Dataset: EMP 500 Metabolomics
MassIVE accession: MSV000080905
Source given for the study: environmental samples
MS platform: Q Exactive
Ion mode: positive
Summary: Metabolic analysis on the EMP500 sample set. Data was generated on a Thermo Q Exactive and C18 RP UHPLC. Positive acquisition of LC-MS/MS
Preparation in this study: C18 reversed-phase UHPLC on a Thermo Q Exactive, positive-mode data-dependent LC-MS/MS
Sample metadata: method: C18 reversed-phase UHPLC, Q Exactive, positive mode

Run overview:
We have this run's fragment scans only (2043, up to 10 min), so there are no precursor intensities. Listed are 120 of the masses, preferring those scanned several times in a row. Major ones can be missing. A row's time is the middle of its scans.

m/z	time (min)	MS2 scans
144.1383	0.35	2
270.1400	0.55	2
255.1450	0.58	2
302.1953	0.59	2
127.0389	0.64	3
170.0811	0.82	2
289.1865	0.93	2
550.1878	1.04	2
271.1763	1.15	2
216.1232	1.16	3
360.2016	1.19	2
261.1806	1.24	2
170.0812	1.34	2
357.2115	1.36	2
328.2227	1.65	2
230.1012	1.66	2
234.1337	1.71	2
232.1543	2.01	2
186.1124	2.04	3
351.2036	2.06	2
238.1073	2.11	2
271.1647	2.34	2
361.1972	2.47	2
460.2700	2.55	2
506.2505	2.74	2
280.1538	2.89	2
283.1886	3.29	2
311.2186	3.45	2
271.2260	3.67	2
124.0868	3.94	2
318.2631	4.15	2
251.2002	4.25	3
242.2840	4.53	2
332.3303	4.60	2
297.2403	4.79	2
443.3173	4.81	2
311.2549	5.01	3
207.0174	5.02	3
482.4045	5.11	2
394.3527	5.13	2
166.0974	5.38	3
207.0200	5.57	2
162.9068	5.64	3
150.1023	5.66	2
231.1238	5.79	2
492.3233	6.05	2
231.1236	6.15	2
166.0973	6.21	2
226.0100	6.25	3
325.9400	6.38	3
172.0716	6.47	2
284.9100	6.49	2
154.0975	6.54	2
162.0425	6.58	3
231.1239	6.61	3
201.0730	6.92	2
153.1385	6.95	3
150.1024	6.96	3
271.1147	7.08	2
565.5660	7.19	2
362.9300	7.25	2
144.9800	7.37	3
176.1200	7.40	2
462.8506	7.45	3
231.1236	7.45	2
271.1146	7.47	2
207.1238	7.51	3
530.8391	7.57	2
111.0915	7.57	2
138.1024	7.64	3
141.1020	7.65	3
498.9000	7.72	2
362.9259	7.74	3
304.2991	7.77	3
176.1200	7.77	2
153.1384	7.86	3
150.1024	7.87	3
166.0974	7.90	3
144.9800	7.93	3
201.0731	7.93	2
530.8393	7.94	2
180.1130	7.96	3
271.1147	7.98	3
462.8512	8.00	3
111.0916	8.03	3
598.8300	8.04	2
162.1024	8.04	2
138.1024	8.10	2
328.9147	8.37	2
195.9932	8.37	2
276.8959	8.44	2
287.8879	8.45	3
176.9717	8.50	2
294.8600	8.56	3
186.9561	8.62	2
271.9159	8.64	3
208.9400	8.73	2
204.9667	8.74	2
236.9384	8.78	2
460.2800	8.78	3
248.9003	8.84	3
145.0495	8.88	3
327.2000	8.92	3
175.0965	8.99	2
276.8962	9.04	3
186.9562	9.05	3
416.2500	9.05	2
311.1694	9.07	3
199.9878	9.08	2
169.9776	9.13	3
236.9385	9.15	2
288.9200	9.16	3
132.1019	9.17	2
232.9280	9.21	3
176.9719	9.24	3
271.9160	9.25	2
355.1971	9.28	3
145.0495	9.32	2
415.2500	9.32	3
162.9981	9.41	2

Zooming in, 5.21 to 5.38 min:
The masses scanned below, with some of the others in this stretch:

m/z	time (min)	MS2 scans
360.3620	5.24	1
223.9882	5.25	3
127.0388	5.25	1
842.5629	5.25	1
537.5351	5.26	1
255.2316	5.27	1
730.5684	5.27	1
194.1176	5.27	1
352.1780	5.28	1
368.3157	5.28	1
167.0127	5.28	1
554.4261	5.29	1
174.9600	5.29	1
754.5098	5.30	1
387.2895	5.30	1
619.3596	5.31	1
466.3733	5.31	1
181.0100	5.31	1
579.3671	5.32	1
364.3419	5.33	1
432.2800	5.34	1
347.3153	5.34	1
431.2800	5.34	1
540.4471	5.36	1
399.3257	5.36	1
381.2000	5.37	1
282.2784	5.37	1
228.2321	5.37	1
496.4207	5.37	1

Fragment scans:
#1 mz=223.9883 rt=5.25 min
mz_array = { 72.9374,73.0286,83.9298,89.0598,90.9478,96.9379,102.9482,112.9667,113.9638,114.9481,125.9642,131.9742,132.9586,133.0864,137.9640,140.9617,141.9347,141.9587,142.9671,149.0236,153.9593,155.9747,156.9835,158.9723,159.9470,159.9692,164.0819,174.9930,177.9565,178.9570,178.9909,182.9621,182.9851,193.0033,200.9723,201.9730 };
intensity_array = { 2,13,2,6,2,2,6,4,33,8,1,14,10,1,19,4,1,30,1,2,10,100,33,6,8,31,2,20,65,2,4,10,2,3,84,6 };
Reads as inorganic or metal-containing ion.

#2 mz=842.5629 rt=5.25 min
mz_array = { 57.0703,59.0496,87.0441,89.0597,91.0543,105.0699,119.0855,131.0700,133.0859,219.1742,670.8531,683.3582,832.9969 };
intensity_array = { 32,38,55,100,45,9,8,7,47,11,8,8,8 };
Ion C45H80NO13+, likely [M+NH4]+ of C45H76O13; structure open.
Peak assignments:
57.0703 C4H9+
59.0496 C3H7O+
87.0441 C4H7O2+
91.0543 C7H7+
105.0699 C8H9+
119.0855 C9H11+
131.0700 C6H11O3+
219.1742 C15H23O+

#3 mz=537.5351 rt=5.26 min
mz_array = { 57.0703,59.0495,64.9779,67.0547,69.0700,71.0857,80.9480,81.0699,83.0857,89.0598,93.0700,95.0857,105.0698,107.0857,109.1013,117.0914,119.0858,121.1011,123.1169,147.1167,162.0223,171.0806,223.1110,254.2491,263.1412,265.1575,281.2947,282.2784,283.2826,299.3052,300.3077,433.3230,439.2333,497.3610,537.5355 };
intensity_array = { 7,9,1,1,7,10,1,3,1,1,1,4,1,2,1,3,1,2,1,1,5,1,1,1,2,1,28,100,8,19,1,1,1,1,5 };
[M+H]+ of C34H68N2O2; a weak lead is N-[2-(hexadecanoylamino)ethyl]hexadecanamide, CCCCCCCCCCCCCCCC(=O)NCCNC(=O)CCCCCCCCCCCCCCC or something close to it. Likely class: Fatty Acyls.
Peak assignments:
57.0703 C4H9+
59.0495 C3H7O+
69.0700 C5H9+
71.0857 C5H11+
95.0857 C7H11+
281.2947 C18H37N2+
282.2784 C18H36NO+
299.3052 C18H39N2O+
537.5355 C34H69N2O2+ (precursor)

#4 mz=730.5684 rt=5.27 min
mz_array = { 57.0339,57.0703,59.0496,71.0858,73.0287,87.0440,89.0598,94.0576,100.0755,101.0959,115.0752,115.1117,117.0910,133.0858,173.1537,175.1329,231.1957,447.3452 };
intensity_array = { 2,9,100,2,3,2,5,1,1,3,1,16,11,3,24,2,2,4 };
Ion C37H80NO12+, likely [M+NH4]+ of C37H76O12; structure open. Likely class: Organooxygen compounds.
Peak assignments:
57.0703 C4H9+
59.0496 C3H7O+
89.0598 C4H9O2+
115.1117 C7H15O+
117.0910 C6H13O2+
173.1537 C10H21O2+
Structure candidates for C37H76O12 [M+NH4]+, most likely first:
35% CCCCOCC(C)OCC(C)OCC(C)OCC(C)OCC(C)OCC(C)OCC(C)OCC(C)OCC(C)OCC(C)OCC(C)O
20% CCCCOC(C)COC(C)COC(C)COC(C)COC(C)COC(C)COC(C)COC(C)COC(C)COC(C)COC(C)CO
3% CCCCOCCCOCCCOCCCOCCCOCCCOCCCOCCCOCCCOCCCOCCCOCCCO
42% other

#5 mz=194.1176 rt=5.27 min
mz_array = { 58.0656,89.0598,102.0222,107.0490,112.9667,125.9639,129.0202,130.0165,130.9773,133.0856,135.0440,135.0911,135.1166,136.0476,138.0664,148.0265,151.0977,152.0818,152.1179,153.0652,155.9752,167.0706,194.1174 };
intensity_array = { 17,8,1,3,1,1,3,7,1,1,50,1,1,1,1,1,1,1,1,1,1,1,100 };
Ion C11H16NO2+, likely [M]+ of C11H16NO2; structure open.
Peak assignments:
58.0656 C3H8N+
107.0490 C7H7O+ (loss of C4H9NO)
135.0440 C8H7O2+ (loss of C3H9N)
194.1174 C11H16NO2+ (precursor)
Structure candidates for C11H16NO2 [M]+, most likely first:
57% (4-carboxyphenyl)methyl-trimethylazanium, C[N+](C)(C)Cc1ccc(C(=O)O)cc1
6% (3-carboxyphenyl)methyl-trimethylazanium, C[N+](C)(C)Cc1cccc(C(=O)O)c1
37% other

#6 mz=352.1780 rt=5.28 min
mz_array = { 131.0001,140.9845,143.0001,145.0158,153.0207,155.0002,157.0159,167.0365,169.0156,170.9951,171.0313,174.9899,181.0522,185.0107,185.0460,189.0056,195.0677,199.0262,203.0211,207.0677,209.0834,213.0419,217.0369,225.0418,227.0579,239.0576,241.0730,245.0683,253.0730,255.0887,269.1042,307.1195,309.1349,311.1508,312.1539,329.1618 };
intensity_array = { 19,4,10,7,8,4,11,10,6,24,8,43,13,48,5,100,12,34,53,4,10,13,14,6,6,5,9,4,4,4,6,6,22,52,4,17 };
Reads as metal adduct ion.

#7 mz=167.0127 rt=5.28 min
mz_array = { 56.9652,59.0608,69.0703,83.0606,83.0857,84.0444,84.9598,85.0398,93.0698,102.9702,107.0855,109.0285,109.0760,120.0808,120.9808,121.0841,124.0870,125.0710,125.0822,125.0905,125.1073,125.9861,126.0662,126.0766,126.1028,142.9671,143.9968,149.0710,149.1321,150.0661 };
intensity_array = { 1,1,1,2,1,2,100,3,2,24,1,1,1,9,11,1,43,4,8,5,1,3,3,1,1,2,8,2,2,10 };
Reads as calcium adduct ion (CaC5H7N2O2+).

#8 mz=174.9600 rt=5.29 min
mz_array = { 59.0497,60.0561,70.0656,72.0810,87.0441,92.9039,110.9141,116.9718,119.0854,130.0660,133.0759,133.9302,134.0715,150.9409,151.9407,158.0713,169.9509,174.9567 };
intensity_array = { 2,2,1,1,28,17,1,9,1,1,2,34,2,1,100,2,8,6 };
Reads as inorganic or metal-containing ion.

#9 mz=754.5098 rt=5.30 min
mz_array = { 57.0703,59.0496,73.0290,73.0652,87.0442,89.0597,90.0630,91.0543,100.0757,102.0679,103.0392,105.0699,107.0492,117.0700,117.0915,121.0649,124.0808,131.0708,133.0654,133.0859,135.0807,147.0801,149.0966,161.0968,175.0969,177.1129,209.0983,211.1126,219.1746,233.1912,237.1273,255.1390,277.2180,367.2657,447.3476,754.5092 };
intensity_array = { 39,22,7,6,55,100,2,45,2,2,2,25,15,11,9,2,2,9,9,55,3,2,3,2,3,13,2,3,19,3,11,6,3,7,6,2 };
Ion C41H72NO11+, likely [M+NH4]+ of C41H68O11; structure open.
Peak assignments:
57.0703 C4H9+
59.0496 C3H7O+
73.0290 C3H5O2+
73.0652 C4H9O+
87.0442 C4H7O2+
91.0543 C7H7+
105.0699 C8H9+
107.0492 C7H7O+
117.0700 C9H9+
117.0915 C6H13O2+
131.0708 C6H11O3+
133.0654 C9H9O+
219.1746 C15H23O+
237.1273 C17H17O+
255.1390 C17H19O2+
447.3476 C28H47O4+
754.5092 C41H72NO11+ (precursor)

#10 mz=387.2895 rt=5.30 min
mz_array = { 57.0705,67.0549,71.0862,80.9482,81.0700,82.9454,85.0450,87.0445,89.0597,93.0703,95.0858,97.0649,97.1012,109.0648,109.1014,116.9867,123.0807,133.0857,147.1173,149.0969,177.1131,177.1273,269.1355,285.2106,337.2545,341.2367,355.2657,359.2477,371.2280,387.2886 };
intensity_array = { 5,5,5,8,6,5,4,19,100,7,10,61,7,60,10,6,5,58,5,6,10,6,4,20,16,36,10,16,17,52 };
Ion formula probably C25H39O3+.
Peak assignments:
57.0705 C4H9+
67.0549 C5H7+
71.0862 C5H11+
81.0700 C6H9+
87.0445 C4H7O2+
93.0703 C7H9+
95.0858 C7H11+
97.0649 C6H9O+
97.1012 C7H13+
109.0648 C7H9O+
109.1014 C8H13+
123.0807 C8H11O+
147.1173 C11H15+
149.0969 C10H13O+
177.1273 C12H17O+
387.2886 C25H39O3+ (precursor)
Structure candidates for C25H38O3 [M+H]+, most likely first:
28% testosterone 4-methylvalerate, CC(C)CCC(=O)OC1CCC2C3CCC4=CC(=O)CCC4(C)C3CCC12C
16% CC(CCCC(=O)O)C1CCC2C3CCC4=CC(=O)CCC4(C)C3CCC12C
6% Testosterone caproate, CCCCCC(=O)OC1CCC2C3CCC4=CC(=O)CCC4(C)C3CCC12C
5% COC(=O)CCC(C)C1CCC2C3CCC4=CC(=O)CCC4(C)C3CCC12C
4% CC(CC(C)C1CCC2C3CCC4=CC(=O)CCC4(C)C3CCC12C)C(=O)O
41% other

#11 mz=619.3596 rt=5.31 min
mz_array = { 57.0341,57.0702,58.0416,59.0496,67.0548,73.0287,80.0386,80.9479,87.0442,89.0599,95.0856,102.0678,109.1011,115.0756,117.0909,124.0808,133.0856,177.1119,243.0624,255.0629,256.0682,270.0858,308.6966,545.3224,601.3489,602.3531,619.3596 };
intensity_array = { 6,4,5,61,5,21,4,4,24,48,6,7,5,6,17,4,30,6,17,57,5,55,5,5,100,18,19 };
Ion formula probably C36H52NaO7+.
Peak assignments:
57.0341 C3H5O+
57.0702 C4H9+
59.0496 C3H7O+
67.0548 C5H7+
73.0287 C3H5O2+
87.0442 C4H7O2+
95.0856 C7H11+
109.1011 C8H13+
115.0756 C6H11O2+
117.0909 C6H13O2+
243.0624 C12H12NaO4+
255.0629 C13H12NaO4+
270.0858 C14H15NaO4+•
545.3224 C33H46NaO5+ (loss of C3H6O2)
601.3489 C36H50NaO6+ (loss of H2O)
619.3596 C36H52NaO7+ (precursor)

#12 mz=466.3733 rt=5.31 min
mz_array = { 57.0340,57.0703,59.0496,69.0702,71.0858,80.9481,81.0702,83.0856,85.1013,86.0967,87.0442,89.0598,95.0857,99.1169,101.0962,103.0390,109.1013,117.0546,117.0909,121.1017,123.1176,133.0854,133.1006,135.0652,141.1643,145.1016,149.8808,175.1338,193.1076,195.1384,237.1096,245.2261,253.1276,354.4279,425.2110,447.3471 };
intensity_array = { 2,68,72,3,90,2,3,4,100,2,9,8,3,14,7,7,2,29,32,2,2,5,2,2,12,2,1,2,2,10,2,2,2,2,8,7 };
Ion C24H52NO7+, likely [M+NH4]+ of C24H48O7; structure open.
Peak assignments:
57.0703 C4H9+
59.0496 C3H7O+
71.0858 C5H11+
85.1013 C6H13+
87.0442 C4H7O2+
99.1169 C7H15+
101.0962 C6H13O+
103.0390 C4H7O3+
117.0546 C5H9O3+
117.0909 C6H13O2+
141.1643 C10H21+
195.1384 C12H19O2+

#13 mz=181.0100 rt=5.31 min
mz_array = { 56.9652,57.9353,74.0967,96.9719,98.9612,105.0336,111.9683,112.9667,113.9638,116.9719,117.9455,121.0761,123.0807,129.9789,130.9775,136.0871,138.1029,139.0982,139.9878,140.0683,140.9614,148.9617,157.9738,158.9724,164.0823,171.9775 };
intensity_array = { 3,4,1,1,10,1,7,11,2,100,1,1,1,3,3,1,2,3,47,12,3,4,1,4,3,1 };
Reads as inorganic or metal-containing ion.

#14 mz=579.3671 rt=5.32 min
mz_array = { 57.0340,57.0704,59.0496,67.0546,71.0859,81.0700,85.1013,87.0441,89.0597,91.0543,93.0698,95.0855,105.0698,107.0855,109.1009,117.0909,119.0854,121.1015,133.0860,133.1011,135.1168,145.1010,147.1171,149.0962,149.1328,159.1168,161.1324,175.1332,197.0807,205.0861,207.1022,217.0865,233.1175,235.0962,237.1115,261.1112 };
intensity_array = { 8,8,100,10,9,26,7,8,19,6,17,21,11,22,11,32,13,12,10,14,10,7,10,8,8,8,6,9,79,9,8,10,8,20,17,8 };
Low-mass fragments fit 161.1324 C12H17+, 159.1168 C12H15+, 149.1328 C11H17+, 149.0962 C10H13O+, 147.1171 C11H15+, 145.1010 C11H13+, 135.1168 C10H15+, 133.1011 C10H13+, 133.0860 C6H13O3+, 121.1015 C9H13+, 119.0854 C9H11+, 109.1009 C8H13+, 107.0855 C8H11+, 105.0698 C8H9+, 95.0855 C7H11+, 93.0698 C7H9+, 91.0543 C7H7+, 89.0597 C4H9O2+, 87.0441 C4H7O2+, 85.1013 C6H13+, 81.0700 C6H9+, 71.0859 C5H11+, 67.0546 C5H7+, 59.0496 C3H7O+, 57.0704 C4H9+, 57.0340 C3H5O+. Commonly read as 89.0597 (polyethylene glycol unit), though other structures fit. No formula scored well. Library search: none.

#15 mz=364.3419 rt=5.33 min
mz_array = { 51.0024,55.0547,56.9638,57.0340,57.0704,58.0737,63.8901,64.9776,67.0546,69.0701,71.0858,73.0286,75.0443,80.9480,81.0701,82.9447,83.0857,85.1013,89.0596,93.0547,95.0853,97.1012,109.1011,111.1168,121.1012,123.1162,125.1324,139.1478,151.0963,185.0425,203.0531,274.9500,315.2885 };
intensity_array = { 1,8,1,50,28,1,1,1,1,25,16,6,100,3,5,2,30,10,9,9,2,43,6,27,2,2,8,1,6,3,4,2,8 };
[M+NH4]+ of C20H42O4; a weak lead is 1-O-(2R-methoxy-hexadecyl)-glycerol, CCCCCCCCCCCCCCC(COCC(O)CO)OC or something close to it.
Peak assignments:
55.0547 C4H7+
57.0340 C3H5O+
57.0704 C4H9+
69.0701 C5H9+
71.0858 C5H11+
73.0286 C3H5O2+
75.0443 C3H7O2+
81.0701 C6H9+
83.0857 C6H11+
85.1013 C6H13+
93.0547 C3H9O3+
97.1012 C7H13+
109.1011 C8H13+
111.1168 C8H15+
125.1324 C9H17+
151.0963 C6H15O4+
315.2885 C19H39O3+

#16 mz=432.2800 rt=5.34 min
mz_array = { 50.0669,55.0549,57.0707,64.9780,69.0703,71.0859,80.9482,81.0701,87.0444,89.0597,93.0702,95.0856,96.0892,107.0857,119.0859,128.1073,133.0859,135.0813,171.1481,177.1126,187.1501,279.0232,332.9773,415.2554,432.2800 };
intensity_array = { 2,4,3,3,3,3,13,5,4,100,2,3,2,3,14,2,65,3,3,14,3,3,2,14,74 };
[M+NH4]+ of C18H38O10, probably Nonaethylene glycol, OCCOCCOCCOCCOCCOCCOCCOCCOCCO. Likely class: Organooxygen compounds.
Peak assignments:
81.0701 C6H9+
87.0444 C4H7O2+
89.0597 C4H9O2+ (*CCOCCO)
119.0859 C9H11+
133.0859 C6H13O3+ (*CCOCCOCCO)
177.1126 C8H17O4+ (*CCOCCOCCOCCO)
415.2554 C18H39O10+ (loss of NH3)
432.2800 C18H42NO10+ (precursor)
Structure candidates for C18H38O10 [M+NH4]+, most likely first:
84% Nonaethylene glycol, OCCOCCOCCOCCOCCOCCOCCOCCOCCO
16% other

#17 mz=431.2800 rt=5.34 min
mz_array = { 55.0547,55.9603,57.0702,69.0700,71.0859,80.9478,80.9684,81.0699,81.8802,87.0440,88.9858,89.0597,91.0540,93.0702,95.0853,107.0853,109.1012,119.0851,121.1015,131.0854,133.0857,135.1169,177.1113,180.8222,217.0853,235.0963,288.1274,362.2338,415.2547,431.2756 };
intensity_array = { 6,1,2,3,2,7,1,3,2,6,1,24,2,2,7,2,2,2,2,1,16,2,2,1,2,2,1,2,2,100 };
Low-mass fragments fit 135.1169 C10H15+, 131.0854 C10H11+, 121.1015 C9H13+, 119.0851 C9H11+, 109.1012 C8H13+, 107.0853 C8H11+, 95.0853 C7H11+, 93.0702 C7H9+, 91.0540 C7H7+, 89.0597 C4H9O2+, 87.0440 C4H7O2+, 81.0699 C6H9+, 71.0859 C5H11+, 69.0700 C5H9+, 57.0702 C4H9+, 55.0547 C4H7+. Commonly read as 89.0597 (polyethylene glycol unit), though other structures fit. No formula scored well. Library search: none.

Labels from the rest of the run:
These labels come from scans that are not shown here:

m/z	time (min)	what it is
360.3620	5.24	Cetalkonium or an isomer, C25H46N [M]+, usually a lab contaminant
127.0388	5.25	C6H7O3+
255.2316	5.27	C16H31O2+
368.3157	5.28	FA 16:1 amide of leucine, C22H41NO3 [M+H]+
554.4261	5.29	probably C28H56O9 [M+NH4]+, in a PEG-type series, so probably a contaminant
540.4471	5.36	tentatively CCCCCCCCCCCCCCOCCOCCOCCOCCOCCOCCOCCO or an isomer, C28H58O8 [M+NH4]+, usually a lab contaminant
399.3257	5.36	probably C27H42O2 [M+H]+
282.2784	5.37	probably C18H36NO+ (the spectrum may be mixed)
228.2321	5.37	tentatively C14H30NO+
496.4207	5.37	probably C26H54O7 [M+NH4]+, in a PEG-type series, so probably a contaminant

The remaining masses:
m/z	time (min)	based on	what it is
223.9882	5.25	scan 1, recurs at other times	probably an inorganic or metal-containing ion (perhaps background, or a peak's tail)
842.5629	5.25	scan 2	probably C45H76O13 [M+NH4]+
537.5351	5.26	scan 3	tentatively N-[2-(hexadecanoylamino)ethyl]hexadecanamide or an isomer, C34H68N2O2 [M+H]+, usually a lab contaminant
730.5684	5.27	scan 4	probably C37H76O12 [M+NH4]+
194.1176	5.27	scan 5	probably C11H16NO2 [M]+
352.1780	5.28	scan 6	probably a metal adduct ion
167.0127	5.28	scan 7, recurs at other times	probably a calcium adduct ion (perhaps background, or a peak's tail)
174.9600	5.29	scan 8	probably an inorganic or metal-containing ion
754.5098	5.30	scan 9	probably C41H68O11 [M+NH4]+
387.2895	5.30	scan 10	tentatively C25H39O3+
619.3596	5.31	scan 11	tentatively C36H52NaO7+
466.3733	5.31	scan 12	probably C24H48O7 [M+NH4]+, in a PEG-type series, so probably a contaminant
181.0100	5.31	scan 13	probably an inorganic or metal-containing ion
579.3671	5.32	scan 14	unlabelled
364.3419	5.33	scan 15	tentatively 1-O-(2R-methoxy-hexadecyl)-glycerol or an isomer, C20H42O4 [M+NH4]+, though it lies in a PEG-type series
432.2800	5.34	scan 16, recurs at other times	likely Nonaethylene glycol, C18H38O10 [M+NH4]+, usually a lab contaminant (perhaps background, or a peak's tail)
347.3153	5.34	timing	probably [M+H]+ of the molecule that gives 364.3419 (tentatively 1-O-(2R-methoxy-hexadecyl)-glycerol or an isomer), though it lies in a PEG-type series
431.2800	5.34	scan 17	unlabelled
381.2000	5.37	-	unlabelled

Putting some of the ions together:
- At 5.33 min, 2 masses probably come from one molecule, tentatively 1-O-(2R-methoxy-hexadecyl)-glycerol or an isomer (C20H42O4), though it lies in a PEG-type series: 364.3419 [M+NH4]+ and 347.3153 [M+H]+.